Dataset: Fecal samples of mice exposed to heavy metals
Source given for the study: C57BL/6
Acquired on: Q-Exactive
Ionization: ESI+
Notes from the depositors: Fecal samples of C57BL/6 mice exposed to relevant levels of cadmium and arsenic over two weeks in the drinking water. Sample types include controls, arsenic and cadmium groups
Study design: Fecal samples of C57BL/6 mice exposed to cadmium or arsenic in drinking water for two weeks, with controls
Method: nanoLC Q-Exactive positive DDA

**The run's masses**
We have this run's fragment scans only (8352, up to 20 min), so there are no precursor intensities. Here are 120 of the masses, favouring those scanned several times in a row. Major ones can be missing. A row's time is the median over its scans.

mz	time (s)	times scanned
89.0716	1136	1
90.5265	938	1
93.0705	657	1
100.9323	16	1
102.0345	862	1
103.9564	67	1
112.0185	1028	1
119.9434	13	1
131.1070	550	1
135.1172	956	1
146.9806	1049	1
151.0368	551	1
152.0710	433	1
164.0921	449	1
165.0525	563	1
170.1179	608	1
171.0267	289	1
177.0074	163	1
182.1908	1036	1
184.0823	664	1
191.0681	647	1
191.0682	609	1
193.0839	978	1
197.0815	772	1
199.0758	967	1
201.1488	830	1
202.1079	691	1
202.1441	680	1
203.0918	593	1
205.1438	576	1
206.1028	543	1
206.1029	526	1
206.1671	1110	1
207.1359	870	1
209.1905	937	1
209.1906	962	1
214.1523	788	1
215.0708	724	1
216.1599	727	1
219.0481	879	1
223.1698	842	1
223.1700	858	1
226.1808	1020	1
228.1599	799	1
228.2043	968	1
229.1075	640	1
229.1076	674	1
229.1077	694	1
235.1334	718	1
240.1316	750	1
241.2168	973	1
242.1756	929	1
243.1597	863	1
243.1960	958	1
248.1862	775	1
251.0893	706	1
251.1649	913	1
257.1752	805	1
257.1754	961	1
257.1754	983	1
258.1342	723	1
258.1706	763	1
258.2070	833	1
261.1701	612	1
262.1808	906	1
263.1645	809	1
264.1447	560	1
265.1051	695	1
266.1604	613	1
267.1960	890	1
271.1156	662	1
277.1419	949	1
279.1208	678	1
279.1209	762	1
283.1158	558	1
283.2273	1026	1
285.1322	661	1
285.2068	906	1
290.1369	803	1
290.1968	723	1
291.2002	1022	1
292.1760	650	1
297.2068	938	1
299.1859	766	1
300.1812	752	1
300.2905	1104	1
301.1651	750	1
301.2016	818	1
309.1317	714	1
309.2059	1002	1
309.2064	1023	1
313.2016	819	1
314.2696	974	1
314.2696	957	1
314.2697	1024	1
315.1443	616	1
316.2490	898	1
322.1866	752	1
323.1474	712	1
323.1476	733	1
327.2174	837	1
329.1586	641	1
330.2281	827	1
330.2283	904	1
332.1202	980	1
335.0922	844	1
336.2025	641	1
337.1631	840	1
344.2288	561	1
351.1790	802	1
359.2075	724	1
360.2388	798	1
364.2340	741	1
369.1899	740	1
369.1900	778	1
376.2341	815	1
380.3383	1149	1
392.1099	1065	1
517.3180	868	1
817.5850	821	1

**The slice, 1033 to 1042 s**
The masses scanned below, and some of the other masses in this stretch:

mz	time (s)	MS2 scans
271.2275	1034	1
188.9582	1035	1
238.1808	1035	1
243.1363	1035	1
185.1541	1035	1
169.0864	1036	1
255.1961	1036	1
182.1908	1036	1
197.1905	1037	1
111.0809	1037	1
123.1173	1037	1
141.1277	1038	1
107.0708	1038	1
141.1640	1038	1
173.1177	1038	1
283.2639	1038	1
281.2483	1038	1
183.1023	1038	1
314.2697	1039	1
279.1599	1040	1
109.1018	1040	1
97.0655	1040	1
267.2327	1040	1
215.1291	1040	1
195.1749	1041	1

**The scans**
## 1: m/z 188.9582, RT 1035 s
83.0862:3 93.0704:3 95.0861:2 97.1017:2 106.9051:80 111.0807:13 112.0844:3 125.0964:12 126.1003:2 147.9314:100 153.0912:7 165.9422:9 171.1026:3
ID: Reads as inorganic or metal-containing ion.

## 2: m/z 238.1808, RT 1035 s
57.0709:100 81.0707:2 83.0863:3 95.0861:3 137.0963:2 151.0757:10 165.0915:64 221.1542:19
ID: Composition C14H24NO2+; not identified further.
Fragment ions:
221.1542 C14H21O2+ loss of NH3
165.0915 C10H13O2+ loss of C4H11N
151.0757 C9H11O2+ loss of C5H13N
57.0709 C4H9+
Possible structures for C14H20O2 [M+NH4]+ (probability):
2,6-Di-tert-butyl-1,4-benzoquinone, CC(C)(C)C1=CC(=O)C=C(C(C)(C)C)C1=O 0.46
CC(C)(C)C1=CC(=O)C(C(C)(C)C)=CC1=O 0.12
something else 0.42

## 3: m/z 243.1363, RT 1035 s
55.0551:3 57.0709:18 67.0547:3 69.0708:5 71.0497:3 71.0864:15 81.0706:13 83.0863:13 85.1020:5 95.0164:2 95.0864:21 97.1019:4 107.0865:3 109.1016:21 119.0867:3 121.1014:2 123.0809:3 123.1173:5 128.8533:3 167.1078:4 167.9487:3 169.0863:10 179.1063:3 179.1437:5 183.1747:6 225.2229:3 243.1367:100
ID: Composition C14H20NaO2+; not identified further. Another ion of the same compound would help confirm this.
Fragment ions:
243.1367 C14H20NaO2+ (precursor)
179.1437 C12H19O+ loss of C2HNaO
179.1063 C9H16NaO2+ loss of C5H4
167.1078 C10H15O2+ loss of C4H5Na
123.1173 C9H15+
121.1014 C9H13+
119.0867 C9H11+
109.1016 C8H13+
107.0865 C8H11+
97.1019 C7H13+
95.0864 C7H11+
85.1020 C6H13+
83.0863 C6H11+
81.0706 C6H9+
71.0864 C5H11+
71.0497 C4H7O+
69.0708 C5H9+
67.0547 C5H7+
57.0709 C4H9+
55.0551 C4H7+

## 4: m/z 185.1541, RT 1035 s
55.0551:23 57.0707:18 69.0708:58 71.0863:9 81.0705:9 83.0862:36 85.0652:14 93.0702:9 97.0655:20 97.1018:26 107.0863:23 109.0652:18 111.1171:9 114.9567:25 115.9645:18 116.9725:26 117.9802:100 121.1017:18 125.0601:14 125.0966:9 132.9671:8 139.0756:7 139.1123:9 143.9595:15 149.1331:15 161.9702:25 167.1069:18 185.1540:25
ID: C11H21O2+; most likely C11H20O2 as [M+H]+. No structure assigned.

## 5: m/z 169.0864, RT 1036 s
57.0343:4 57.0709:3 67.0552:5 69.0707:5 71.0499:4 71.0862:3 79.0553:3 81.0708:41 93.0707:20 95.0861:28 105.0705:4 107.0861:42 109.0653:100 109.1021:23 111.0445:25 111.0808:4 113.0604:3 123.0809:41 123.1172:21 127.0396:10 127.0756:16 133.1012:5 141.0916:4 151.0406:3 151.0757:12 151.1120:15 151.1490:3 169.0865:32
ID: Composition C9H13O3+; not identified further.
Fragment ions:
169.0865 C9H13O3+ (precursor)
151.0757 C9H11O2+ loss of H2O
127.0756 C7H11O2+ loss of C2H2O
127.0396 C6H7O3+ loss of C3H6
111.0808 C7H11O+ loss of C2H2O2
111.0445 C6H7O2+ loss of C3H6O
109.0653 C7H9O+ loss of C2H4O2
107.0861 C8H11+ loss of CH2O3
95.0861 C7H11+ loss of C2H2O3
93.0707 C7H9+ loss of C2H4O3
81.0708 C6H9+ loss of C3H4O3
71.0499 C4H7O+ loss of C5H6O2
69.0707 C5H9+
67.0552 C5H7+
57.0343 C3H5O+

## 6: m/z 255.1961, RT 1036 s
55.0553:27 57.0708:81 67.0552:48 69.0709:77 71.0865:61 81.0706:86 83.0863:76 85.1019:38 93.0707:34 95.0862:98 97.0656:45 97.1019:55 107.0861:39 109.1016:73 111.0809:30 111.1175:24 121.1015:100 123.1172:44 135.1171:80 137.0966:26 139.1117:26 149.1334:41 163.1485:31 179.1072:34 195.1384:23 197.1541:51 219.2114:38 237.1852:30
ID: Composition C15H27O3+; not identified further.
Fragment ions:
237.1852 C15H25O2+ loss of H2O
197.1541 C12H21O2+ loss of C3H6O
195.1384 C12H19O2+ loss of C3H8O
163.1485 C12H19+ loss of C3H8O3
149.1334 C11H17+
139.1117 C9H15O+
137.0966 C9H13O+
135.1171 C10H15+
123.1172 C9H15+
121.1015 C9H13+
111.1175 C8H15+
111.0809 C7H11O+
109.1016 C8H13+
107.0861 C8H11+
97.1019 C7H13+
97.0656 C6H9O+
95.0862 C7H11+
93.0707 C7H9+
85.1019 C6H13+
83.0863 C6H11+
81.0706 C6H9+
71.0865 C5H11+
69.0709 C5H9+
67.0552 C5H7+
57.0708 C4H9+
55.0553 C4H7+

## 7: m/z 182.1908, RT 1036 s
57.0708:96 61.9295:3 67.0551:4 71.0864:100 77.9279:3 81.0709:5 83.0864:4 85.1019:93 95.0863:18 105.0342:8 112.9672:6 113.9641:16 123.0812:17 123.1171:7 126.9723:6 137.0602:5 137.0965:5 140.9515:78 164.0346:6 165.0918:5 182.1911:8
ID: Composition C12H24N+; not identified further.
Fragment ions:
182.1911 C12H24N+ (precursor)
123.1171 C9H15+ loss of C3H9N
95.0863 C7H11+ loss of C5H13N
85.1019 C6H13+ loss of C6H11N
81.0709 C6H9+
71.0864 C5H11+
67.0551 C5H7+
57.0708 C4H9+

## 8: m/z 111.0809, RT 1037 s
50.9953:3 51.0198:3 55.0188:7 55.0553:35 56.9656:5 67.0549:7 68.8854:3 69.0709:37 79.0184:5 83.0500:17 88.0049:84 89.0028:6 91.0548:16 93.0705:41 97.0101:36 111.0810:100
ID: C7H11O+; most likely C7H10O as [M+H]+. No structure assigned.

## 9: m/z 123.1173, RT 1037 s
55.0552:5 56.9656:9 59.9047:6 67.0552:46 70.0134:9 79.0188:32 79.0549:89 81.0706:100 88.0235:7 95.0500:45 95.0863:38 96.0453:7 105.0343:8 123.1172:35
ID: Composition C9H15+; not identified further. A better scan would help confirm this.
Fragment ions:
123.1172 C9H15+ (precursor)
95.0863 C7H11+ loss of C2H4
81.0706 C6H9+ loss of C3H6
79.0549 C6H7+ loss of C3H8
67.0552 C5H7+ loss of C4H8
55.0552 C4H7+ loss of C5H8

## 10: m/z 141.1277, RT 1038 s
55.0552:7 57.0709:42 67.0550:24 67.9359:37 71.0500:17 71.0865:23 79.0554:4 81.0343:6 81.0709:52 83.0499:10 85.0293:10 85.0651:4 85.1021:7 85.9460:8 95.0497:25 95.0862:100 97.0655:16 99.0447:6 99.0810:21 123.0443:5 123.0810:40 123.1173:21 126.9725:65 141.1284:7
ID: C9H17O+; most likely C9H16O as [M+H]+. No structure assigned.
Fragment ions:
141.1284 C9H17O+ (precursor)
123.1173 C9H15+ loss of H2O
99.0810 C6H11O+ loss of C3H6
97.0655 C6H9O+ loss of C3H8
95.0862 C7H11+ loss of C2H6O
85.1021 C6H13+ loss of C3H4O
85.0651 C5H9O+ loss of C4H8
83.0499 C5H7O+ loss of C4H10
81.0709 C6H9+ loss of C3H8O
79.0554 C6H7+
71.0865 C5H11+ loss of C4H6O
71.0500 C4H7O+ loss of C5H10
67.0550 C5H7+ loss of C4H10O
57.0709 C4H9+ loss of C5H8O
55.0552 C4H7+ loss of C5H10O

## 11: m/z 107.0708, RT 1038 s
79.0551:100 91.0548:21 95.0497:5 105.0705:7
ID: Composition C4H11O3+; not identified further. A better scan would help confirm this. Much of the strong signal is not assigned to this ion.

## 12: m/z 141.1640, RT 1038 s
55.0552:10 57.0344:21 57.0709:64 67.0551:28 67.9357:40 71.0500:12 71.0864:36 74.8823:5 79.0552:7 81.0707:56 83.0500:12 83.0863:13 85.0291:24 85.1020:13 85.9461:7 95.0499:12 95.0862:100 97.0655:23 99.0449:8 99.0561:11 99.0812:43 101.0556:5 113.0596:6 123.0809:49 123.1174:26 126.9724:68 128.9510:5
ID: Composition C10H21+; not identified further. Much of the strong signal is not assigned to this ion.

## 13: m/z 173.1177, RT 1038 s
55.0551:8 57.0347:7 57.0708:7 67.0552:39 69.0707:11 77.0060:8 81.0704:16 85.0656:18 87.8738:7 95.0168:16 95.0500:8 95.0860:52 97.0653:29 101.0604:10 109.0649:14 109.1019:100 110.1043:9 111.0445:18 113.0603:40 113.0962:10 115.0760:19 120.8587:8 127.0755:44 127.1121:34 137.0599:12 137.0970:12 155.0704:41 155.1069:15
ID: C9H17O3+; most likely C9H16O3 as [M+H]+. No structure assigned.
Fragment ions:
155.1069 C9H15O2+ loss of H2O
137.0970 C9H13O+ loss of 2 H2O
127.1121 C8H15O+ loss of CH2O2
127.0755 C7H11O2+ loss of C2H6O
115.0760 C6H11O2+ loss of C3H6O
113.0962 C7H13O+ loss of C2H4O2
113.0603 C6H9O2+ loss of C3H8O
111.0445 C6H7O2+
109.1019 C8H13+ loss of CH2O2 + H2O
109.0649 C7H9O+
101.0604 C5H9O2+ loss of C4H8O
97.0653 C6H9O+ loss of C3H8O2
95.0860 C7H11+ loss of C2H6O3
95.0500 C6H7O+
85.0656 C5H9O+ loss of C4H8O2
81.0704 C6H9+ loss of C3H8O3
69.0707 C5H9+
67.0552 C5H7+
57.0708 C4H9+
57.0347 C3H5O+
55.0551 C4H7+

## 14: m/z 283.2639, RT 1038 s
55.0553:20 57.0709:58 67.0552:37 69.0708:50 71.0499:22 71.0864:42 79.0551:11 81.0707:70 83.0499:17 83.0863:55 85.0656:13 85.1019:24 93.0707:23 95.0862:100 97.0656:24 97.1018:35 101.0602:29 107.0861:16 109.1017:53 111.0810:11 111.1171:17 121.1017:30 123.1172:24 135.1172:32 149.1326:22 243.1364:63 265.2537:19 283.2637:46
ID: Composition C18H35O2+; not identified further.
Fragment ions:
283.2637 C18H35O2+ (precursor)
265.2537 C18H33O+ loss of H2O
149.1326 C11H17+
135.1172 C10H15+
123.1172 C9H15+
121.1017 C9H13+
111.1171 C8H15+
111.0810 C7H11O+
109.1017 C8H13+
107.0861 C8H11+
101.0602 C5H9O2+
97.1018 C7H13+
97.0656 C6H9O+
95.0862 C7H11+
93.0707 C7H9+
85.1019 C6H13+
85.0656 C5H9O+
83.0863 C6H11+
83.0499 C5H7O+
81.0707 C6H9+
79.0551 C6H7+
71.0864 C5H11+
71.0499 C4H7O+
69.0708 C5H9+
67.0552 C5H7+
57.0709 C4H9+
55.0553 C4H7+
Possible structures for C18H34O2 [M+H]+ (probability):
octadecane-2,5-dione, CCCCCCCCCCCCCC(=O)CCC(C)=O 0.06
octadecane-2,3-dione, CCCCCCCCCCCCCCCC(=O)C(C)=O 0.03
something else 0.91

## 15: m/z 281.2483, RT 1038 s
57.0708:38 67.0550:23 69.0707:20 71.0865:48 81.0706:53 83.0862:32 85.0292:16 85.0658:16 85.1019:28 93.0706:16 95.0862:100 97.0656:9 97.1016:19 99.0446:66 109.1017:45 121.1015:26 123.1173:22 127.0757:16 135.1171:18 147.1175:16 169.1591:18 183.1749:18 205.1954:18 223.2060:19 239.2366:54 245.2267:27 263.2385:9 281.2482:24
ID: Composition C18H33O2+; not identified further.
Fragment ions:
281.2482 C18H33O2+ (precursor)
263.2385 C18H31O+ loss of H2O
245.2267 C18H29+ loss of 2 H2O
223.2060 C15H27O+ loss of C3H6O
205.1954 C15H25+ loss of C3H8O2
183.1749 C12H23O+ loss of C6H10O
169.1591 C11H21O+
147.1175 C11H15+
135.1171 C10H15+
127.0757 C7H11O2+
123.1173 C9H15+
121.1015 C9H13+
109.1017 C8H13+
99.0446 C5H7O2+
97.1016 C7H13+
97.0656 C6H9O+
95.0862 C7H11+
93.0706 C7H9+
85.1019 C6H13+
85.0658 C5H9O+
85.0292 C4H5O2+
83.0862 C6H11+
81.0706 C6H9+
71.0865 C5H11+
69.0707 C5H9+
67.0550 C5H7+
57.0708 C4H9+
Possible structures for C18H32O2 [M+H]+ (probability):
octadec-9-ene-2,5-dione, CCCCCCCCC=CCCCC(=O)CCC(C)=O 0.06
something else 0.94

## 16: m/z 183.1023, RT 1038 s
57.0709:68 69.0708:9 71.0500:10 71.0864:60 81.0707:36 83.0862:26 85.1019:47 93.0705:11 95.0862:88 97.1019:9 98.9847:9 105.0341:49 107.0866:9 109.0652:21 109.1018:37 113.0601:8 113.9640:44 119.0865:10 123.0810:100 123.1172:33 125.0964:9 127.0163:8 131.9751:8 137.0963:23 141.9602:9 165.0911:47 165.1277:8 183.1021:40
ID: C10H15O3+; most likely C10H14O3 as [M+H]+. No structure assigned.
Fragment ions:
183.1021 C10H15O3+ (precursor)
165.0911 C10H13O2+ loss of H2O
137.0963 C9H13O+ loss of CH2O2
125.0964 C8H13O+ loss of C2H2O2
119.0865 C9H11+ loss of CH2O2 + H2O
113.0601 C6H9O2+ loss of C4H6O
109.1018 C8H13+ loss of C2H2O3
109.0652 C7H9O+ loss of C3H6O2
107.0866 C8H11+ loss of C2H4O3
105.0341 C7H5O+
97.1019 C7H13+ loss of C3H2O3
95.0862 C7H11+ loss of C3H4O3
93.0705 C7H9+ loss of C3H6O3
85.1019 C6H13+ loss of C4H2O3
83.0862 C6H11+
81.0707 C6H9+
71.0864 C5H11+
71.0500 C4H7O+
69.0708 C5H9+
57.0709 C4H9+

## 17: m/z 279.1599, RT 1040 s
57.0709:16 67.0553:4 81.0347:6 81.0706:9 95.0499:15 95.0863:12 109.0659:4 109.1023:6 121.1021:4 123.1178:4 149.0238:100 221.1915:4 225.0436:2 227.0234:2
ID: C16H23O4+; most likely C16H22O4 as [M+H]+. No structure assigned. Likely class: Benzene and substituted derivatives.
Fragment ions:
149.0238 C8H5O3+
123.1178 C9H15+
121.1021 C9H13+
109.1023 C8H13+
95.0863 C7H11+
95.0499 C6H7O+
81.0706 C6H9+
81.0347 C5H5O+
67.0553 C5H7+
57.0709 C4H9+
Possible structures for C16H22O4 [M+H]+ (probability):
Dibutyl phthalate, CCCCOC(=O)c1ccccc1C(=O)OCCCC 0.16
MEHP, CCCCC(CC)COC(=O)c1ccccc1C(=O)O 0.08
Diisobutyl phthalate, CC(C)COC(=O)c1ccccc1C(=O)OCC(C)C 0.07
Octyl hydrogen phthalate, CCCCCCCCOC(=O)c1ccccc1C(=O)O 0.06
bis(2-methylpropyl) benzene-1,4-dicarboxylate, CC(C)COC(=O)c1ccc(C(=O)OCC(C)C)cc1 0.03
something else 0.60

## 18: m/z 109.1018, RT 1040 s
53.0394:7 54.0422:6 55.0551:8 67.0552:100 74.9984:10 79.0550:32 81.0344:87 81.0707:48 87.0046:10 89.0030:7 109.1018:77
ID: Composition C8H13+; not identified further.
Fragment ions:
109.1018 C8H13+ (precursor)
81.0707 C6H9+ loss of C2H4
79.0550 C6H7+ loss of C2H6
67.0552 C5H7+ loss of C3H6
55.0551 C4H7+ loss of C4H6
53.0394 C4H5+ loss of C4H8

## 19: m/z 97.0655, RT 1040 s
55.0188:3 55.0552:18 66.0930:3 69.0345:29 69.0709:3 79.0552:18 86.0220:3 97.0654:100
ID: Composition C6H9O+; not identified further.
Fragment ions:
97.0654 C6H9O+ (precursor)
79.0552 C6H7+ loss of H2O
69.0709 C5H9+ loss of CO
69.0345 C4H5O+ loss of C2H4
55.0552 C4H7+ loss of C2H2O
55.0188 C3H3O+ loss of C3H6

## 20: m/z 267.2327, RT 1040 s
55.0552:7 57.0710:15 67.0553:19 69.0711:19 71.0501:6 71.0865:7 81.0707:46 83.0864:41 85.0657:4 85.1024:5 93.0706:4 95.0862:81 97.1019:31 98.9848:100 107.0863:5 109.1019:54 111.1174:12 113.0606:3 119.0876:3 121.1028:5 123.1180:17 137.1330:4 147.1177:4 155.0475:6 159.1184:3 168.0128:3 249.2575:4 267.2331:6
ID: C17H31O2+; most likely C17H30O2 as [M+H]+. No structure assigned.
Fragment ions:
267.2331 C17H31O2+ (precursor)
137.1330 C10H17+
123.1180 C9H15+
121.1028 C9H13+
111.1174 C8H15+
109.1019 C8H13+
107.0863 C8H11+
97.1019 C7H13+
95.0862 C7H11+
85.1024 C6H13+
85.0657 C5H9O+
83.0864 C6H11+
81.0707 C6H9+
71.0865 C5H11+
71.0501 C4H7O+
69.0711 C5H9+
67.0553 C5H7+
57.0710 C4H9+
55.0552 C4H7+

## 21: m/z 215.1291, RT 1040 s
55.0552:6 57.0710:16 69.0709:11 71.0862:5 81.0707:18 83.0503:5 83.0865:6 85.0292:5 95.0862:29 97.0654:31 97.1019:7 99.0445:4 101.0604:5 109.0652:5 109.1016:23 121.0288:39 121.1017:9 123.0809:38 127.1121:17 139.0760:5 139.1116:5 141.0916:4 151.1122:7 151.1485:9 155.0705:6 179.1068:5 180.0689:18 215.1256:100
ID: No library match. No confident formula. Losses from the precursor: C5H8O4 to 83.0865, C6H10O4 to 69.0709. Small ions: 121.1017 C9H13+, 109.1016 C8H13+, 101.0604 C5H9O2+, 97.1019 C7H13+, 97.0654 C6H9O+, 95.0862 C7H11+, 85.0292 C4H5O2+, 83.0865 C6H11+, 83.0503 C5H7O+, 81.0707 C6H9+, 71.0862 C5H11+, 69.0709 C5H9+, 57.0710 C4H9+, 55.0552 C4H7+.

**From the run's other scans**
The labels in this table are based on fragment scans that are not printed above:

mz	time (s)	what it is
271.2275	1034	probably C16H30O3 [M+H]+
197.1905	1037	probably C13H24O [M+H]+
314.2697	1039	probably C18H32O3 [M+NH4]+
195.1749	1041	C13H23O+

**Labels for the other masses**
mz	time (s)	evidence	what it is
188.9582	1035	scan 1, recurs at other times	probably an inorganic or metal-containing ion (perhaps background, or a peak's tail)
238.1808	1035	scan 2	C14H24NO2+
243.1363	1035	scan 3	probably C14H20NaO2+
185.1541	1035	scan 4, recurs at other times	probably C11H20O2 [M+H]+ (perhaps background, or a peak's tail)
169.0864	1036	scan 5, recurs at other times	C9H13O3+ (perhaps background, or a peak's tail)
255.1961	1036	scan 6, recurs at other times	C15H27O3+ (perhaps background, or a peak's tail)
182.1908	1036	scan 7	C12H24N+
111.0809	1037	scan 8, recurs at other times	probably C7H10O [M+H]+ (perhaps background, or a peak's tail)
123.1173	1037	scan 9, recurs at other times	probably C9H15+ (perhaps background, or a peak's tail)
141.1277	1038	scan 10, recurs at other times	probably C9H16O [M+H]+ (perhaps background, or a peak's tail)
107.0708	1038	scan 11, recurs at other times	probably C4H11O3+ (the spectrum may be mixed) (perhaps background, or a peak's tail)
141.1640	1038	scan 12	probably C10H21+ (the spectrum may be mixed)
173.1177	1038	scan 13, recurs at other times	probably C9H16O3 [M+H]+ (perhaps background, or a peak's tail)
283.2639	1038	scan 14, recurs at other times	C18H35O2+ (perhaps background, or a peak's tail)
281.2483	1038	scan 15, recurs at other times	C18H33O2+ (perhaps background, or a peak's tail)
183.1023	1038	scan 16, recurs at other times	probably C10H14O3 [M+H]+ (perhaps background, or a peak's tail)
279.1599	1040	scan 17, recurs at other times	probably C16H22O4 [M+H]+ (perhaps background, or a peak's tail)
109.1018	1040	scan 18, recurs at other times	C8H13+ (perhaps background, or a peak's tail)
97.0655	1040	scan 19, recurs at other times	C6H9O+ (perhaps background, or a peak's tail)
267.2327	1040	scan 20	probably C17H30O2 [M+H]+
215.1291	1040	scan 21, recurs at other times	no label (perhaps background, or a peak's tail)